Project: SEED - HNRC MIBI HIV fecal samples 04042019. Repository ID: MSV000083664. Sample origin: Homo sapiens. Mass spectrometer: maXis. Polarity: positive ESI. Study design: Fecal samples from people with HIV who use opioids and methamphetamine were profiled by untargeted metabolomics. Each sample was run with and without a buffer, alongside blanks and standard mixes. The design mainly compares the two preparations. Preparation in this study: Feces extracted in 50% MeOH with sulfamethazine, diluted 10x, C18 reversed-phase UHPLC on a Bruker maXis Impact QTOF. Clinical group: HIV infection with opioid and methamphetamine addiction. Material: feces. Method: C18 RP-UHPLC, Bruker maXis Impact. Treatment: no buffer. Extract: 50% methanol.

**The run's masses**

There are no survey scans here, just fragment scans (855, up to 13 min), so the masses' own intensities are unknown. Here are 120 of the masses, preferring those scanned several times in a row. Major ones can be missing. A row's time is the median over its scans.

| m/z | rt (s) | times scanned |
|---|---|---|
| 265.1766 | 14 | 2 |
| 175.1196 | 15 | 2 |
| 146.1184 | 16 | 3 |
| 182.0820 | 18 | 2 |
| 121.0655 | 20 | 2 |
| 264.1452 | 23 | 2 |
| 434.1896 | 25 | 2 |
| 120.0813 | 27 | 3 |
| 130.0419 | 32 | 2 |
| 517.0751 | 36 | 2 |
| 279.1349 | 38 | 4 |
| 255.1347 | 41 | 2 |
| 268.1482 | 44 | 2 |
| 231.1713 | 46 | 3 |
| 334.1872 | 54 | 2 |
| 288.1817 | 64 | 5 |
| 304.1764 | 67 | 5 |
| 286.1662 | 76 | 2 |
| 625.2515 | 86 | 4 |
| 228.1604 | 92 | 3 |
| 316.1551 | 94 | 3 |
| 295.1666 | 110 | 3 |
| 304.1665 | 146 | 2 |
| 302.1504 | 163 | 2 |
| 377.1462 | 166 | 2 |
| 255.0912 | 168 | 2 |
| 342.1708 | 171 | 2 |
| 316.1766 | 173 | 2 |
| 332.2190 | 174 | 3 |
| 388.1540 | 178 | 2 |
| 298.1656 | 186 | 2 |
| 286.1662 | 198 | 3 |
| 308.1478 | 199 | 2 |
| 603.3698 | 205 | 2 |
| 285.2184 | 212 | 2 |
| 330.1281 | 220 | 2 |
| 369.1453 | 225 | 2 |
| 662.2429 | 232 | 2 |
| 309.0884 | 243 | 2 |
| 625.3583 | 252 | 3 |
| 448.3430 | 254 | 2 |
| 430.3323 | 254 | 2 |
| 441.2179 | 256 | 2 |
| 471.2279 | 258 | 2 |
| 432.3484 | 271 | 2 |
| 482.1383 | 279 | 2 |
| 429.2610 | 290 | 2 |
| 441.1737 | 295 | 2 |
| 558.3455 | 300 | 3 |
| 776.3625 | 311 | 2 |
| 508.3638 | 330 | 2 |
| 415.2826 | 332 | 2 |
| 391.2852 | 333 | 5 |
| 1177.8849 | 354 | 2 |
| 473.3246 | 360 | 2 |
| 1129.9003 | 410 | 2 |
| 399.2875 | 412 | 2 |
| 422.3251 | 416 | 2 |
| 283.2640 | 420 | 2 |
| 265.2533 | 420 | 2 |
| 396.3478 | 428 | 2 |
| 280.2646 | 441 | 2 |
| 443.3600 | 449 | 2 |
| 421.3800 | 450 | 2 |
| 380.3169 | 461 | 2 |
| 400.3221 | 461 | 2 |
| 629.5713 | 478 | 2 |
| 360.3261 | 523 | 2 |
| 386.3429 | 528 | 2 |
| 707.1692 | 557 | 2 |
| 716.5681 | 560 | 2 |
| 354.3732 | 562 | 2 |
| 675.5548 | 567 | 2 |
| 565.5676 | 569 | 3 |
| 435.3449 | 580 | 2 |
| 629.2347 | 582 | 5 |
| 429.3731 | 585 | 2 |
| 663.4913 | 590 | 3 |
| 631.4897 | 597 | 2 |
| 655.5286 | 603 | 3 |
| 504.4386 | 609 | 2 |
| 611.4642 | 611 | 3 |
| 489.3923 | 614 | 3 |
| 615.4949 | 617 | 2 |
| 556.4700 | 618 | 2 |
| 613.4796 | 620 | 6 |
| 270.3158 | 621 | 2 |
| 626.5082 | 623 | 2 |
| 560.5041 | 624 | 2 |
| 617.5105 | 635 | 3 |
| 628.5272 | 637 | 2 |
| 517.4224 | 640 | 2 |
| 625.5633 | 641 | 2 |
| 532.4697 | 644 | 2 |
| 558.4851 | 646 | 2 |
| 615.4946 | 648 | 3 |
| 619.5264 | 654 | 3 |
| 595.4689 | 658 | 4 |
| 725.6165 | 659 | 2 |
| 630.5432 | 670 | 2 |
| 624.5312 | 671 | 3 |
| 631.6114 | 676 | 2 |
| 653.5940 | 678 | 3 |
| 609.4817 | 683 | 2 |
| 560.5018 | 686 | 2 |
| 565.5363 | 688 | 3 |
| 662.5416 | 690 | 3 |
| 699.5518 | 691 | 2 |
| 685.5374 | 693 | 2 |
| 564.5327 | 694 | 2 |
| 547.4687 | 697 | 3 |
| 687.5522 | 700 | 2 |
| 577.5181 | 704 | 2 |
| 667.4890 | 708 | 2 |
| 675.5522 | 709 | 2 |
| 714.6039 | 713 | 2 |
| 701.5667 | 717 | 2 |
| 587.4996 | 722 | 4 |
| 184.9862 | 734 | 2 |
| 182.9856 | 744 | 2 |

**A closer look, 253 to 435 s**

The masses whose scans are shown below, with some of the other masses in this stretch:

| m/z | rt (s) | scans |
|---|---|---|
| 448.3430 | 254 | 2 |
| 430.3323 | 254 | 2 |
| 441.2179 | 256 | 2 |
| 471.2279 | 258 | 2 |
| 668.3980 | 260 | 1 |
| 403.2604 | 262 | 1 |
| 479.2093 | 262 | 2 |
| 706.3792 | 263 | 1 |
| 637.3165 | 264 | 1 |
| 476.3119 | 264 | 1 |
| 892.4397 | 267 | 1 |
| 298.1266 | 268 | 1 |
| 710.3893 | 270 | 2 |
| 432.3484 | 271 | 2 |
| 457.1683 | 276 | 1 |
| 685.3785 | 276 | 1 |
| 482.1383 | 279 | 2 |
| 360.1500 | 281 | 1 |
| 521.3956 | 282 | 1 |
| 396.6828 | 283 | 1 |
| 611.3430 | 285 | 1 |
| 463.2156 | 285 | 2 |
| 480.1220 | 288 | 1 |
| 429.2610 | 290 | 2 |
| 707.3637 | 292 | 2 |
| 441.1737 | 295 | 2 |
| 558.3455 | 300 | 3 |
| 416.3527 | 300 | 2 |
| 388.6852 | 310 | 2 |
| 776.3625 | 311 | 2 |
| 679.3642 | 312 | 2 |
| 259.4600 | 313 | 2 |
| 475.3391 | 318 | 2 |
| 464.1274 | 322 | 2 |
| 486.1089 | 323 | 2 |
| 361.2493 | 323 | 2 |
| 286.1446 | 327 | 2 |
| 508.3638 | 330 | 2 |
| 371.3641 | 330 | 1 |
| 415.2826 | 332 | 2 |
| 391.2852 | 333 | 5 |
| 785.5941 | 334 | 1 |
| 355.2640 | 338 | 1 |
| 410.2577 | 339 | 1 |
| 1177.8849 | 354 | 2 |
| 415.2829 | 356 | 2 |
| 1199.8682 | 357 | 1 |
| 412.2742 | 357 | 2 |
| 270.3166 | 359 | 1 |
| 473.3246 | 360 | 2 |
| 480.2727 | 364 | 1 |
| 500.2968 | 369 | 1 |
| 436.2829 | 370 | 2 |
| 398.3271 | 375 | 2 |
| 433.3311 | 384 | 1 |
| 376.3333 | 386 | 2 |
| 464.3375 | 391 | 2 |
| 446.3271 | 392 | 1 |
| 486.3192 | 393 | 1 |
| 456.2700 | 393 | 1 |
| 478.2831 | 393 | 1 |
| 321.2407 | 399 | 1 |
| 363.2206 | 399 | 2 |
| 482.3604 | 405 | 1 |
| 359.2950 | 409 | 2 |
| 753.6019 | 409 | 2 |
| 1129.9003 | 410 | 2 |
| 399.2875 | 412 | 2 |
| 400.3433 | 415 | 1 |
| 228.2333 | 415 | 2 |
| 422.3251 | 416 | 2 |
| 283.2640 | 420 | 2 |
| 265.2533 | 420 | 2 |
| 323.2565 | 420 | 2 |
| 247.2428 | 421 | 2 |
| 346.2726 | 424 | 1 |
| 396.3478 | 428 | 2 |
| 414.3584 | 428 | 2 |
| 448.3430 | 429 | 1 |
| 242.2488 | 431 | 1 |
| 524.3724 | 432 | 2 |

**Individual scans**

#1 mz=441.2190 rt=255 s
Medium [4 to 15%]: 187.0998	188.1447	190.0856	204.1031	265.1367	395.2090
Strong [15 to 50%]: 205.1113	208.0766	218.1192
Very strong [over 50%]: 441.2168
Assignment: Likely formula C28H28N2O3 ([M+H]+, ion C28H29N2O3+).
Assigned peaks: 187.0998: C12H13NO+•; 188.1447: C13H18N+; 204.1031: C12H14NO2+; 205.1113: C12H15NO2+•; 208.0766: C14H10NO+; 218.1192: C13H16NO2+; 441.2168: C28H29N2O3+ precursor

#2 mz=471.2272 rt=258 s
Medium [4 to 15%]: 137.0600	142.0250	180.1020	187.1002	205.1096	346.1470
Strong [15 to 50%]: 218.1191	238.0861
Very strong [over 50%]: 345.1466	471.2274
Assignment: Tentative composition C29H31N2O4+.
Assigned peaks: 137.0600: C8H9O2+; 180.1020: C10H14NO2+; 187.1002: C12H13NO+•; 205.1096: C12H15NO2+•; 218.1191: C13H16NO2+; 238.0861: C15H12NO2+; 346.1470: C22H20NO3+ (C7H11NO lost); 471.2274: C29H31N2O4+ precursor

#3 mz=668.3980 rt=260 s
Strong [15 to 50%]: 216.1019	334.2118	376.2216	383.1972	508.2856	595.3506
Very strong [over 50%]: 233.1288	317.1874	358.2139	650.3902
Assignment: Neutral losses: H2O to 650.3902.

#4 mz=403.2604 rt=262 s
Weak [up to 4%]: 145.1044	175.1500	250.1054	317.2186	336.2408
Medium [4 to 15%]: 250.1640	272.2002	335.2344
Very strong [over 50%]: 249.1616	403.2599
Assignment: Likely Mandelicacidbenzylester, CC(C)(NC(=O)C1CCC2C3CCC4NC(=O)C=CC4(C)C3CCC12C)C(=O)O (C23H34N2O4, [M+H]+). A better scan would help confirm this.
Candidates for C23H34N2O4 [M+H]+, with the chance of each: Mandelicacidbenzylester, CC(C)(NC(=O)C1CCC2C3CCC4NC(=O)C=CC4(C)C3CCC12C)C(=O)O: 0.71; not listed: 0.29
Assigned peaks: 249.1616: C14H21N2O2+ (C9H14O2 lost); 335.2344: C19H31N2O3+ (C4H4O lost); 403.2599: C23H35N2O4+ precursor

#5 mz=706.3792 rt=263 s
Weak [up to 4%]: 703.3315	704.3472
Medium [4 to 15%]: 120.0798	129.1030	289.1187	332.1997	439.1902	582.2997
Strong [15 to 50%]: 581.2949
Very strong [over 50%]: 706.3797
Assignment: Small ions: 129.1030 C6H13N2O+.

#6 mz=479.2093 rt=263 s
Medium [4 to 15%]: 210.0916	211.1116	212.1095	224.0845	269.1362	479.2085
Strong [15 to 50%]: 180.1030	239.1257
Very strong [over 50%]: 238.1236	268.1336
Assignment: Likely formula C28H31ClN2O3 ([M+H]+, ion C28H32ClN2O3+). Likely class: Benzene and substituted derivatives.
Assigned peaks: 180.1030: C10H14NO2+; 210.0916: C14H12NO+; 224.0845: C12H15ClNO+; 238.1236: C16H16NO+; 268.1336: C17H18NO2+; 479.2085: C28H32ClN2O3+ precursor

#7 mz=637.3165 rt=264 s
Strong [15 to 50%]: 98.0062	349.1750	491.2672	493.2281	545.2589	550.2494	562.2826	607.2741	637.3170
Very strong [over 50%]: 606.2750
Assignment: Likely CNC(=O)NC(CCN1CCOCC1)C(=O)NC(CCC(Cc1ccccc1)NC(=O)OCc1cncs1)Cc1ccccc1 (C33H44N6O5S, [M+H]+). Likely class: Carboxylic acids and derivatives.
Candidates for C33H44N6O5S [M+H]+, with the chance of each: CNC(=O)NC(CCN1CCOCC1)C(=O)NC(CCC(Cc1ccccc1)NC(=O)OCc1cncs1)Cc1ccccc1: 0.78; not listed: 0.22
Assigned peaks: 98.0062: C4H4NS+; 349.1750: C22H25N2S+; 491.2672: C28H35N4O4+ (C5H10N2OS lost); 550.2494: C29H36N5O4S+ (C4H9NO lost); 606.2750: C32H40N5O5S+ (CH5N lost); 607.2741: C31H39N6O5S+ (C2H6 lost); 637.3170: C33H45N6O5S+ precursor

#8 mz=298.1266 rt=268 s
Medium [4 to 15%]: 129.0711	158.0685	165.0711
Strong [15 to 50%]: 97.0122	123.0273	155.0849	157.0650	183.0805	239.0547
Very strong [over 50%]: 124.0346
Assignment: The ion is C18H20NOS+. Likely class: Naphthalenes.
Assigned peaks: 123.0273: C7H7S+ (C11H13NO lost); 124.0346: C7H8S+•; 129.0711: C10H9+ (C8H11NOS lost); 157.0650: C11H9O+ (C7H11NS lost); 165.0711: C13H9+ (C5H11NOS lost); 183.0805: C13H11O+ (C5H9NS lost); 239.0547: C15H11OS+ (C3H9N lost)

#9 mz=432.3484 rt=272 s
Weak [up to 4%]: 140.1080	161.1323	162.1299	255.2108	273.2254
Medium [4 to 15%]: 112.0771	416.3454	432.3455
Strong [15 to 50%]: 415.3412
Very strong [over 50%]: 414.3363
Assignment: [M+H]+ of C27H45NO3; a weak lead is CC1CNC2C(C)C3C(CC4C5CCC6CC(O)CCC6(C)C5CCC43C)OC2(O)C1 or something close to it. Likely class: Steroids and steroid derivatives.
Candidates for C27H45NO3 [M+H]+, with the chance of each: CC1CNC2C(C)C3C(CC4C5CCC6CC(O)CCC6(C)C5CCC43C)OC2(O)C1: 0.35; CC1CNC2(CC1O)OC1CC3C4CCC5CC(O)CCC5(C)C4CCC3(C)C1C2C: 0.06; Peimine, CC1CCC2N(C1)CC1C3CC4C(CC(O)C5CC(O)CCC54C)C3CCC1C2(C)O: 0.03; not listed: 0.56
Assigned peaks: 112.0771: C6H10NO+; 414.3363: C27H44NO2+ (H2O lost); 432.3455: C27H46NO3+ precursor

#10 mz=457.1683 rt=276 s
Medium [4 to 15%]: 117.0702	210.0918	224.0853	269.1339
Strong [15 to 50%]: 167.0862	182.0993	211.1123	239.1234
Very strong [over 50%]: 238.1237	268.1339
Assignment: Small ions: 117.0702 C9H9+.

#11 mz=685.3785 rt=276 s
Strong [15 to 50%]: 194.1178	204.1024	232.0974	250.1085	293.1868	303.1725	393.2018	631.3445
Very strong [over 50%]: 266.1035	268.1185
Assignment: No annotation.

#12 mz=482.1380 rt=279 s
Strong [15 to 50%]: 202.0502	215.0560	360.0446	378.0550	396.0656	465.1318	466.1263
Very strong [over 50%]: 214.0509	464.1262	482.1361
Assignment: No annotation.

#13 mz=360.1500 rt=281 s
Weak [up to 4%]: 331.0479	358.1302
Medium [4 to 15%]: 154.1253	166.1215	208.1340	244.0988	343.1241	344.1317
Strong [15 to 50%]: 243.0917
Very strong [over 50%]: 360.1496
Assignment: Tentative composition C25H18N3+.
Candidates for C25H17N3 [M+H]+, with the chance of each: Turbomycin A, C1=Nc2ccccc2C1=C(c1c[nH]c2ccccc12)c1c[nH]c2ccccc12: 0.42; not listed: 0.58
Assigned peaks: 243.0917: C17H11N2+ (C8H7N lost); 343.1241: C25H15N2+ (NH3 lost); 344.1317: C25H16N2+•; 360.1496: C25H18N3+ precursor

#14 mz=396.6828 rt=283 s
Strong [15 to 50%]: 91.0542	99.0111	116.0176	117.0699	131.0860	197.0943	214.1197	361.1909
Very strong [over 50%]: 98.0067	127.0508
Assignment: Small ions: 131.0860 C10H11+, 127.0508 C5H7N2O2+, 117.0699 C9H9+, 91.0542 C7H7+. Possible markers: 91.0542 (benzyl or tropylium).

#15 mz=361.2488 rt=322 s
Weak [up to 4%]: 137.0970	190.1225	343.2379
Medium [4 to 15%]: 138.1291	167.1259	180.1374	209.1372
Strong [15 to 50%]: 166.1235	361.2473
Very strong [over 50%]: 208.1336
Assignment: Likely formula C21H32N2O3 ([M+H]+, ion C21H33N2O3+).
Candidates for C21H32N2O3 [M+H]+, with the chance of each: O=C(CN1CC2(CCCCC2)CC1=O)CN1CC2(CCCCC2)CC1=O (in silico): 0.13; not listed: 0.87
Assigned peaks: 138.1291: C9H16N+; 166.1235: C10H16NO+ (C11H17NO2 lost); 208.1336: C12H18NO2+ (C9H15NO lost); 361.2473: C21H33N2O3+ precursor

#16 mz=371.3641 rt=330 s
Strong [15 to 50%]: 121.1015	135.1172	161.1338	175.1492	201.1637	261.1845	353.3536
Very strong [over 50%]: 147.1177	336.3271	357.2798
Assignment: Neutral losses: H2O to 353.3536, H2O + NH3 to 336.3271. Small ions: 161.1338 C12H17+, 147.1177 C11H15+, 135.1172 C10H15+, 121.1015 C9H13+.

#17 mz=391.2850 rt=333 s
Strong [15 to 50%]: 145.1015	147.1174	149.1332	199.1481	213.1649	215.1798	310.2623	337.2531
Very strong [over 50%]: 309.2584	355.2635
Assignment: 12-Ketolithocholic acid, C24H38O4, [M+H]+, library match (level 2). SMILES CC(CCC(=O)O)C1CCC2C3CCC4CC(O)CCC4(C)C3CC(=O)C12C Stereochemistry is not determined. Class: Lipids and lipid-like molecules / Steroids and steroid derivatives.
Assigned peaks: 145.1015: C11H13+; 147.1174: C11H15+; 149.1332: C11H17+; 199.1481: C15H19+ (C9H20O4 lost); 213.1649: C16H21+ (C8H18O4 lost); 215.1798: C16H23+ (C8H16O4 lost); 309.2584: C23H33+; 337.2531: C24H33O+ (3 H2O lost); 355.2635: C24H35O2+ (2 H2O lost)

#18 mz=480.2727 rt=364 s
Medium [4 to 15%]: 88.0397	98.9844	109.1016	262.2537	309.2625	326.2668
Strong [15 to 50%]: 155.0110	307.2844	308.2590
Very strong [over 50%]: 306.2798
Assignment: Small ions: 109.1016 C8H13+, 88.0397 C3H6NO2+.

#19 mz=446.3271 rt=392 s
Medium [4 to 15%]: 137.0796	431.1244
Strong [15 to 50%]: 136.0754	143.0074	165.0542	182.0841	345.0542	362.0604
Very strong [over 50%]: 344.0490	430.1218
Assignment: Tentative composition C27H44NO4+. Much of the strong signal is not assigned to this ion.

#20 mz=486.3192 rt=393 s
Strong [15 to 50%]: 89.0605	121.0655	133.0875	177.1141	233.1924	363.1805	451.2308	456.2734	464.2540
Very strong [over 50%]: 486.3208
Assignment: The ion is C27H45NNaO5+. Another ion of the same compound would help confirm this.

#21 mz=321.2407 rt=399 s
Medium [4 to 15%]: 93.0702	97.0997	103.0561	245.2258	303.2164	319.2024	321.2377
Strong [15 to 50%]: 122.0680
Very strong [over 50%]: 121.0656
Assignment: Likely formula C18H34O3 ([M+Na]+, ion C18H34NaO3+).
Candidates for C18H34O3 [M+Na]+, with the chance of each: FA 18:1+1O, CCCCCCCCC1OC1CCCCCCCC(=O)O: 0.14; not listed: 0.86
Assigned peaks: 93.0702: C7H9+; 121.0656: C8H9O+; 321.2377: C18H34NaO3+ precursor

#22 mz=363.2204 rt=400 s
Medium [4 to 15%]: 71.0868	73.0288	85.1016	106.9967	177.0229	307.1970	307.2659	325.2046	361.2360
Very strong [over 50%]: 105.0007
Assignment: Small ions: 73.0288 C3H5O2+, 71.0868 C5H11+. Formula candidates: C18H35O5S+, score 0.23.

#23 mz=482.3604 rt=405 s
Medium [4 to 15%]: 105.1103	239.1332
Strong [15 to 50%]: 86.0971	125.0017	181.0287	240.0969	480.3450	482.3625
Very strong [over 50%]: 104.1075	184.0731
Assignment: Likely the lipid LPC O-16:0 (C24H52NO6P, [M+H]+).
Assigned peaks: 86.0971: C5H12N+; 104.1075: C5H14NO+; 184.0731: C5H15NO4P+; 482.3625: C24H53NO6P+ precursor

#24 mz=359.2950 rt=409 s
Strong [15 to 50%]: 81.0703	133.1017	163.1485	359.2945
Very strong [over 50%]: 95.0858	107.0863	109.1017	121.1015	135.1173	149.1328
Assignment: The ion is C24H39O2+. Likely class: Steroids and steroid derivatives.
Assigned peaks: 81.0703: C6H9+; 95.0858: C7H11+; 107.0863: C8H11+; 109.1017: C8H13+; 121.1015: C9H13+; 133.1017: C10H13+; 135.1173: C10H15+; 149.1328: C11H17+; 163.1485: C12H19+ (C12H20O2 lost); 359.2945: C24H39O2+ precursor

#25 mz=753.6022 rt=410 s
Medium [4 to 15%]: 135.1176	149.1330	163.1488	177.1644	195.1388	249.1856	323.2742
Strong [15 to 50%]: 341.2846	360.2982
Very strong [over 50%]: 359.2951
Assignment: The ion is C48H81O6+. Likely class: Steroids and steroid derivatives.
Assigned peaks: 135.1176: C10H15+; 149.1330: C11H17+; 163.1488: C12H19+; 177.1644: C13H21+; 195.1388: C12H19O2+; 249.1856: C16H25O2+; 323.2742: C24H35+; 341.2846: C24H37O+; 359.2951: C24H39O2+

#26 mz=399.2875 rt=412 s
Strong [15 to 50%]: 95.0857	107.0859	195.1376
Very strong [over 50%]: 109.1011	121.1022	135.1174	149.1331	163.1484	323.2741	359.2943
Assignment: Lithocholic acid, C24H40O3, [M+Na]+, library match (level 2). SMILES CC(CCC(=O)O)C1CCC2C3CCC4CC(O)CCC4(C)C3CCC12C No standard was run, so an isomer is possible.
Assigned peaks: 95.0857: C7H11+; 107.0859: C8H11+; 109.1011: C8H13+; 121.1022: C9H13+; 135.1174: C10H15+; 149.1331: C11H17+; 163.1484: C12H19+; 195.1376: C10H20NaO2+

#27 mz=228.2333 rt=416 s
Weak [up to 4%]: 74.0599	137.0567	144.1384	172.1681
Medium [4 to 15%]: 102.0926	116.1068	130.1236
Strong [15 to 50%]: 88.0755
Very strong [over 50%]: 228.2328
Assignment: Likely formula C14H29NO ([M+H]+, ion C14H30NO+).
Assigned peaks: 74.0599: C3H8NO+ (C11H22 lost); 88.0755: C4H10NO+ (C10H20 lost); 102.0926: C5H12NO+ (C9H18 lost); 116.1068: C6H14NO+ (C8H16 lost); 130.1236: C7H16NO+ (C7H14 lost); 144.1384: C8H18NO+ (C6H12 lost); 228.2328: C14H30NO+ precursor

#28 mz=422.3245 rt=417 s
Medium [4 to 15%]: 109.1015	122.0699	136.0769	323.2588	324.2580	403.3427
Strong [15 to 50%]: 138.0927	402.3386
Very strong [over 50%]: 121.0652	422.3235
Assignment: Tentative composition C23H45NNaO4+.
Candidates for C23H45NO4 [M+Na]+, with the chance of each: 3-hydroxyoctadecanoyl valine, CCCCCCCCCCCCCCCC(O)CC(=O)NC(C(=O)O)C(C)C (in silico): 0.07; CCCCCCCCCCCCCCCCC(O)C(=O)NC(C(=O)O)C(C)C (in silico): 0.03; not listed: 0.90
Assigned peaks: 109.1015: C8H13+; 121.0652: C8H9O+; 136.0769: C8H10NO+; 138.0927: C8H12NO+; 422.3235: C23H45NNaO4+ precursor

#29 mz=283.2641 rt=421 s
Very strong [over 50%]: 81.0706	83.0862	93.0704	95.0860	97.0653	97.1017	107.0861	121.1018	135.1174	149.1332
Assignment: The ion is C18H35O2+. Likely class: Fatty Acyls.
Assigned peaks: 81.0706: C6H9+; 83.0862: C6H11+; 93.0704: C7H9+; 95.0860: C7H11+ (C11H24O2 lost); 97.0653: C6H9O+ (C12H26O lost); 97.1017: C7H13+ (C11H22O2 lost); 107.0861: C8H11+; 121.1018: C9H13+; 135.1174: C10H15+; 149.1332: C11H17+

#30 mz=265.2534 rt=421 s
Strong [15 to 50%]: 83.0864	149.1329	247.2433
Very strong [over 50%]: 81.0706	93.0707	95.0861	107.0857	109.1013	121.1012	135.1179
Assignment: The ion is C18H33O+.
Assigned peaks: 81.0706: C6H9+ (C12H24O lost); 83.0864: C6H11+ (C12H22O lost); 93.0707: C7H9+ (C11H24O lost); 95.0861: C7H11+ (C11H22O lost); 107.0857: C8H11+ (C10H22O lost); 109.1013: C8H13+ (C10H20O lost); 121.1012: C9H13+ (C9H20O lost); 135.1179: C10H15+ (C8H18O lost); 149.1329: C11H17+ (C7H16O lost); 247.2433: C18H31+ (H2O lost)

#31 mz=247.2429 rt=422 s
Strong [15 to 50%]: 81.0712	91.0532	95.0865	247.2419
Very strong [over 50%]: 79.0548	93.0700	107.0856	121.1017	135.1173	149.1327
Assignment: The ion is C18H31+.
Assigned peaks: 79.0548: C6H7+ (C12H24 lost); 81.0712: C6H9+ (C12H22 lost); 93.0700: C7H9+ (C11H22 lost); 95.0865: C7H11+ (C11H20 lost); 107.0856: C8H11+ (C10H20 lost); 121.1017: C9H13+ (C9H18 lost); 135.1173: C10H15+ (C8H16 lost); 149.1327: C11H17+ (C7H14 lost); 247.2419: C18H31+ precursor

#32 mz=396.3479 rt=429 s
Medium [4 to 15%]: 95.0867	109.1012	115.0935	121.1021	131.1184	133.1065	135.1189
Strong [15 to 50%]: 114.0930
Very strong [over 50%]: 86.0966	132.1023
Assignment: C24H45NO3, seen as [M+H]+: FA 18:1 amide of leucine.
Assigned peaks: 86.0966: C5H12N+; 95.0867: C7H11+; 109.1012: C8H13+; 121.1021: C9H13+; 132.1023: C6H14NO2+

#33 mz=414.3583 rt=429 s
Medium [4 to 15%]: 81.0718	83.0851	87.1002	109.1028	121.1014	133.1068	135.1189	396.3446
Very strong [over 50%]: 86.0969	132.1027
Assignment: The ion is C24H48NO4+. Likely class: Carboxylic acids and derivatives.
Assigned peaks: 83.0851: C6H11+; 86.0969: C5H12N+; 121.1014: C9H13+; 132.1027: C6H14NO2+

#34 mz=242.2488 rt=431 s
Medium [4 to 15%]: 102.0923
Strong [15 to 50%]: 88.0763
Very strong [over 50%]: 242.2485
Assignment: Likely formula C15H31NO ([M+H]+, ion C15H32NO+).
Candidates for C15H31NO [M+H]+, with the chance of each: N-tridecylacetamide, CCCCCCCCCCCCCNC(C)=O: 0.06; 4-undecylmorpholine, CCCCCCCCCCCN1CCOCC1: 0.04; Pentadecanamide, CCCCCCCCCCCCCCC(N)=O: 0.03; not listed: 0.87
Assigned peaks: 88.0763: C4H10NO+ (C11H22 lost); 102.0923: C5H12NO+ (C10H20 lost); 242.2485: C15H32NO+ precursor

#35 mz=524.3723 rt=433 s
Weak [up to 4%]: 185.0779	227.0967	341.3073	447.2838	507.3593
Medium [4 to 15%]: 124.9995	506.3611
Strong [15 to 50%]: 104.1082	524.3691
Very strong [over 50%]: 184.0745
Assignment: Lipid: LPC 18:0 (C26H54NO7P, [M+H]+).
Assigned peaks: 104.1082: C5H14NO+; 124.9995: C2H6O4P+; 184.0745: C5H15NO4P+; 506.3611: C26H53NO6P+ (H2O lost); 524.3691: C26H55NO7P+ precursor

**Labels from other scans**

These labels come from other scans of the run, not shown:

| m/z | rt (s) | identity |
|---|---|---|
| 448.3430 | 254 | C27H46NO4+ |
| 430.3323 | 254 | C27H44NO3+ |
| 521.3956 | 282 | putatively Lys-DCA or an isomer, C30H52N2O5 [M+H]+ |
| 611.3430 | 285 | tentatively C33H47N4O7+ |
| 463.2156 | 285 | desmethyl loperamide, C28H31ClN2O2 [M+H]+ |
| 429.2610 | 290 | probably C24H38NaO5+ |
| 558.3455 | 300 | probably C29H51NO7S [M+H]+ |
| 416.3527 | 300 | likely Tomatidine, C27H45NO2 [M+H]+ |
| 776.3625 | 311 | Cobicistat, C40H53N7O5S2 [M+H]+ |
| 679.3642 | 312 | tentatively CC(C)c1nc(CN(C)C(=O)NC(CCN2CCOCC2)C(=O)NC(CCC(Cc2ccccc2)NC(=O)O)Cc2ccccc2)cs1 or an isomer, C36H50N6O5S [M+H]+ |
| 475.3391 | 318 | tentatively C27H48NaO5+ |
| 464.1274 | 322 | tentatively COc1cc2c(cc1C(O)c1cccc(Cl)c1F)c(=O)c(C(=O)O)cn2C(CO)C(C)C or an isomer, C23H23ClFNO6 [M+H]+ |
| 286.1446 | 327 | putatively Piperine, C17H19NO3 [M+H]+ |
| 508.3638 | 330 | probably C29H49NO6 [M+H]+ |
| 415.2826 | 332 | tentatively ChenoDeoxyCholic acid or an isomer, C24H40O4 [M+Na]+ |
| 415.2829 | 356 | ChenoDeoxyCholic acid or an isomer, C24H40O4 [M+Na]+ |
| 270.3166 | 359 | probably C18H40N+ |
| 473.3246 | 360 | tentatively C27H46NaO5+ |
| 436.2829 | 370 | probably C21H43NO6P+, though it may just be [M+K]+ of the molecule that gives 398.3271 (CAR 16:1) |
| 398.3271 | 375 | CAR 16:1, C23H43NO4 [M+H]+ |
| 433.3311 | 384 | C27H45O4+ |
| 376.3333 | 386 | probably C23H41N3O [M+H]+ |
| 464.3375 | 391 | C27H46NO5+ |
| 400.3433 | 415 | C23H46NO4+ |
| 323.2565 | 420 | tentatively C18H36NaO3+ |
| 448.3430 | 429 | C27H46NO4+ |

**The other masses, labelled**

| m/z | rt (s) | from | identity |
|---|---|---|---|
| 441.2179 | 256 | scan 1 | probably C28H28N2O3 [M+H]+ |
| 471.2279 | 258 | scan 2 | tentatively C29H31N2O4+ |
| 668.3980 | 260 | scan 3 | not assigned |
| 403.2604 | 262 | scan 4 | likely Mandelicacidbenzylester, C23H34N2O4 [M+H]+ |
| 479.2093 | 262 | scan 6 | probably C28H31ClN2O3 [M+H]+ |
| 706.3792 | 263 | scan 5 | not assigned |
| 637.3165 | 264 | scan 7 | likely CNC(=O)NC(CCN1CCOCC1)C(=O)NC(CCC(Cc1ccccc1)NC(=O)OCc1cncs1)Cc1ccccc1, C33H44N6O5S [M+H]+ |
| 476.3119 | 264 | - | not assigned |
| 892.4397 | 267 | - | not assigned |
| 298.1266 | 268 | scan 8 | C18H20NOS+ |
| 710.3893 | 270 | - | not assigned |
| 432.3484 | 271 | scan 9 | tentatively CC1CNC2C(C)C3C(CC4C5CCC6CC(O)CCC6(C)C5CCC43C)OC2(O)C1 or an isomer, C27H45NO3 [M+H]+ |
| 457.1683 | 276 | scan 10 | not assigned |
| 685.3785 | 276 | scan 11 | not assigned |
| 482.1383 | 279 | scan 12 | not assigned |
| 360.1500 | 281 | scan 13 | tentatively C25H18N3+ |
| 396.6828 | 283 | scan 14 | not assigned |
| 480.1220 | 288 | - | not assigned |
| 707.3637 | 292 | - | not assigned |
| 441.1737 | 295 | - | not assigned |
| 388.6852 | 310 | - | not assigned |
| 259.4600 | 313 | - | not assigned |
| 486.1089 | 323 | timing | probably [M+Na]+ of the molecule that gives 464.1274 (C23H23ClFNO6) |
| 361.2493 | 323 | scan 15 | probably C21H32N2O3 [M+H]+ |
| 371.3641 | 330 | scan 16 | not assigned |
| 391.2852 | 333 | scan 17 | putatively 12-Ketolithocholic acid, C24H38O4 [M+H]+ |
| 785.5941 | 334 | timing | probably [2M+H]+ of the molecule that gives 415.2826 (tentatively ChenoDeoxyCholic acid or an isomer) |
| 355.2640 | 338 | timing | probably [M+H-2H2O]+ of the molecule that gives 391.2852 (putatively 12-Ketolithocholic acid) |
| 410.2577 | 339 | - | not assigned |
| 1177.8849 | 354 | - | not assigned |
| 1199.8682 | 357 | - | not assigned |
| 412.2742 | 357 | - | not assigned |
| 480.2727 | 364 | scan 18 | not assigned |
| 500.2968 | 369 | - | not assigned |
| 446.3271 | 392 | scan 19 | tentatively C27H44NO4+ (the spectrum may be mixed) |
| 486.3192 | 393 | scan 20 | probably C27H45NNaO5+ |
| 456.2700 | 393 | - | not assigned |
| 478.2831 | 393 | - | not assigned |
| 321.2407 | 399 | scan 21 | probably C18H34O3 [M+Na]+ |
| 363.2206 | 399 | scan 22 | not assigned |
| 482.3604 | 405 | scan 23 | likely LPC O-16:0, C24H52NO6P [M+H]+ |
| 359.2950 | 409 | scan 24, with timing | probably [M+H-H2O]+ of the molecule that gives 399.2875 (putatively Lithocholic acid) |
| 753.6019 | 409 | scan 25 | C48H81O6+ |
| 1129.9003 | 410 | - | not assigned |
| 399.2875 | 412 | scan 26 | putatively Lithocholic acid, C24H40O3 [M+Na]+ |
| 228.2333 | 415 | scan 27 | probably C14H29NO [M+H]+ |
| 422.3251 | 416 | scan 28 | tentatively C23H45NNaO4+ |
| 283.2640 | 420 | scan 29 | C18H35O2+ |
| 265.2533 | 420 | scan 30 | C18H33O+ |
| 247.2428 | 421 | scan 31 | C18H31+ |
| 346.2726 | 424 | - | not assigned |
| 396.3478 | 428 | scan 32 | putatively FA 18:1 amide of leucine, C24H45NO3 [M+H]+ |
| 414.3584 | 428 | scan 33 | C24H48NO4+ |
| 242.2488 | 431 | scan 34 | probably C15H31NO [M+H]+ |
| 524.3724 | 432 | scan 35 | LPC 18:0, C26H54NO7P [M+H]+ |

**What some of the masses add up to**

- At 322 s, 2 masses probably come from one molecule, tentatively COc1cc2c(cc1C(O)c1cccc(Cl)c1F)c(=O)c(C(=O)O)cn2C(CO)C(C)C or an isomer (C23H23ClFNO6): 464.1274 [M+H]+ and 486.1089 [M+Na]+.
- At 332 s, 2 masses probably come from one molecule, tentatively ChenoDeoxyCholic acid or an isomer (C24H40O4): 415.2826 [M+Na]+ and 785.5941 [2M+H]+.
- At 333 s, 2 masses probably come from one molecule, putatively 12-Ketolithocholic acid (C24H38O4): 391.2852 [M+H]+ and 355.2640 [M+H-2H2O]+.
- At 412 s, 2 masses probably come from one molecule, putatively Lithocholic acid (C24H40O3): 399.2875 [M+Na]+ and 359.2950 [M+H-H2O]+.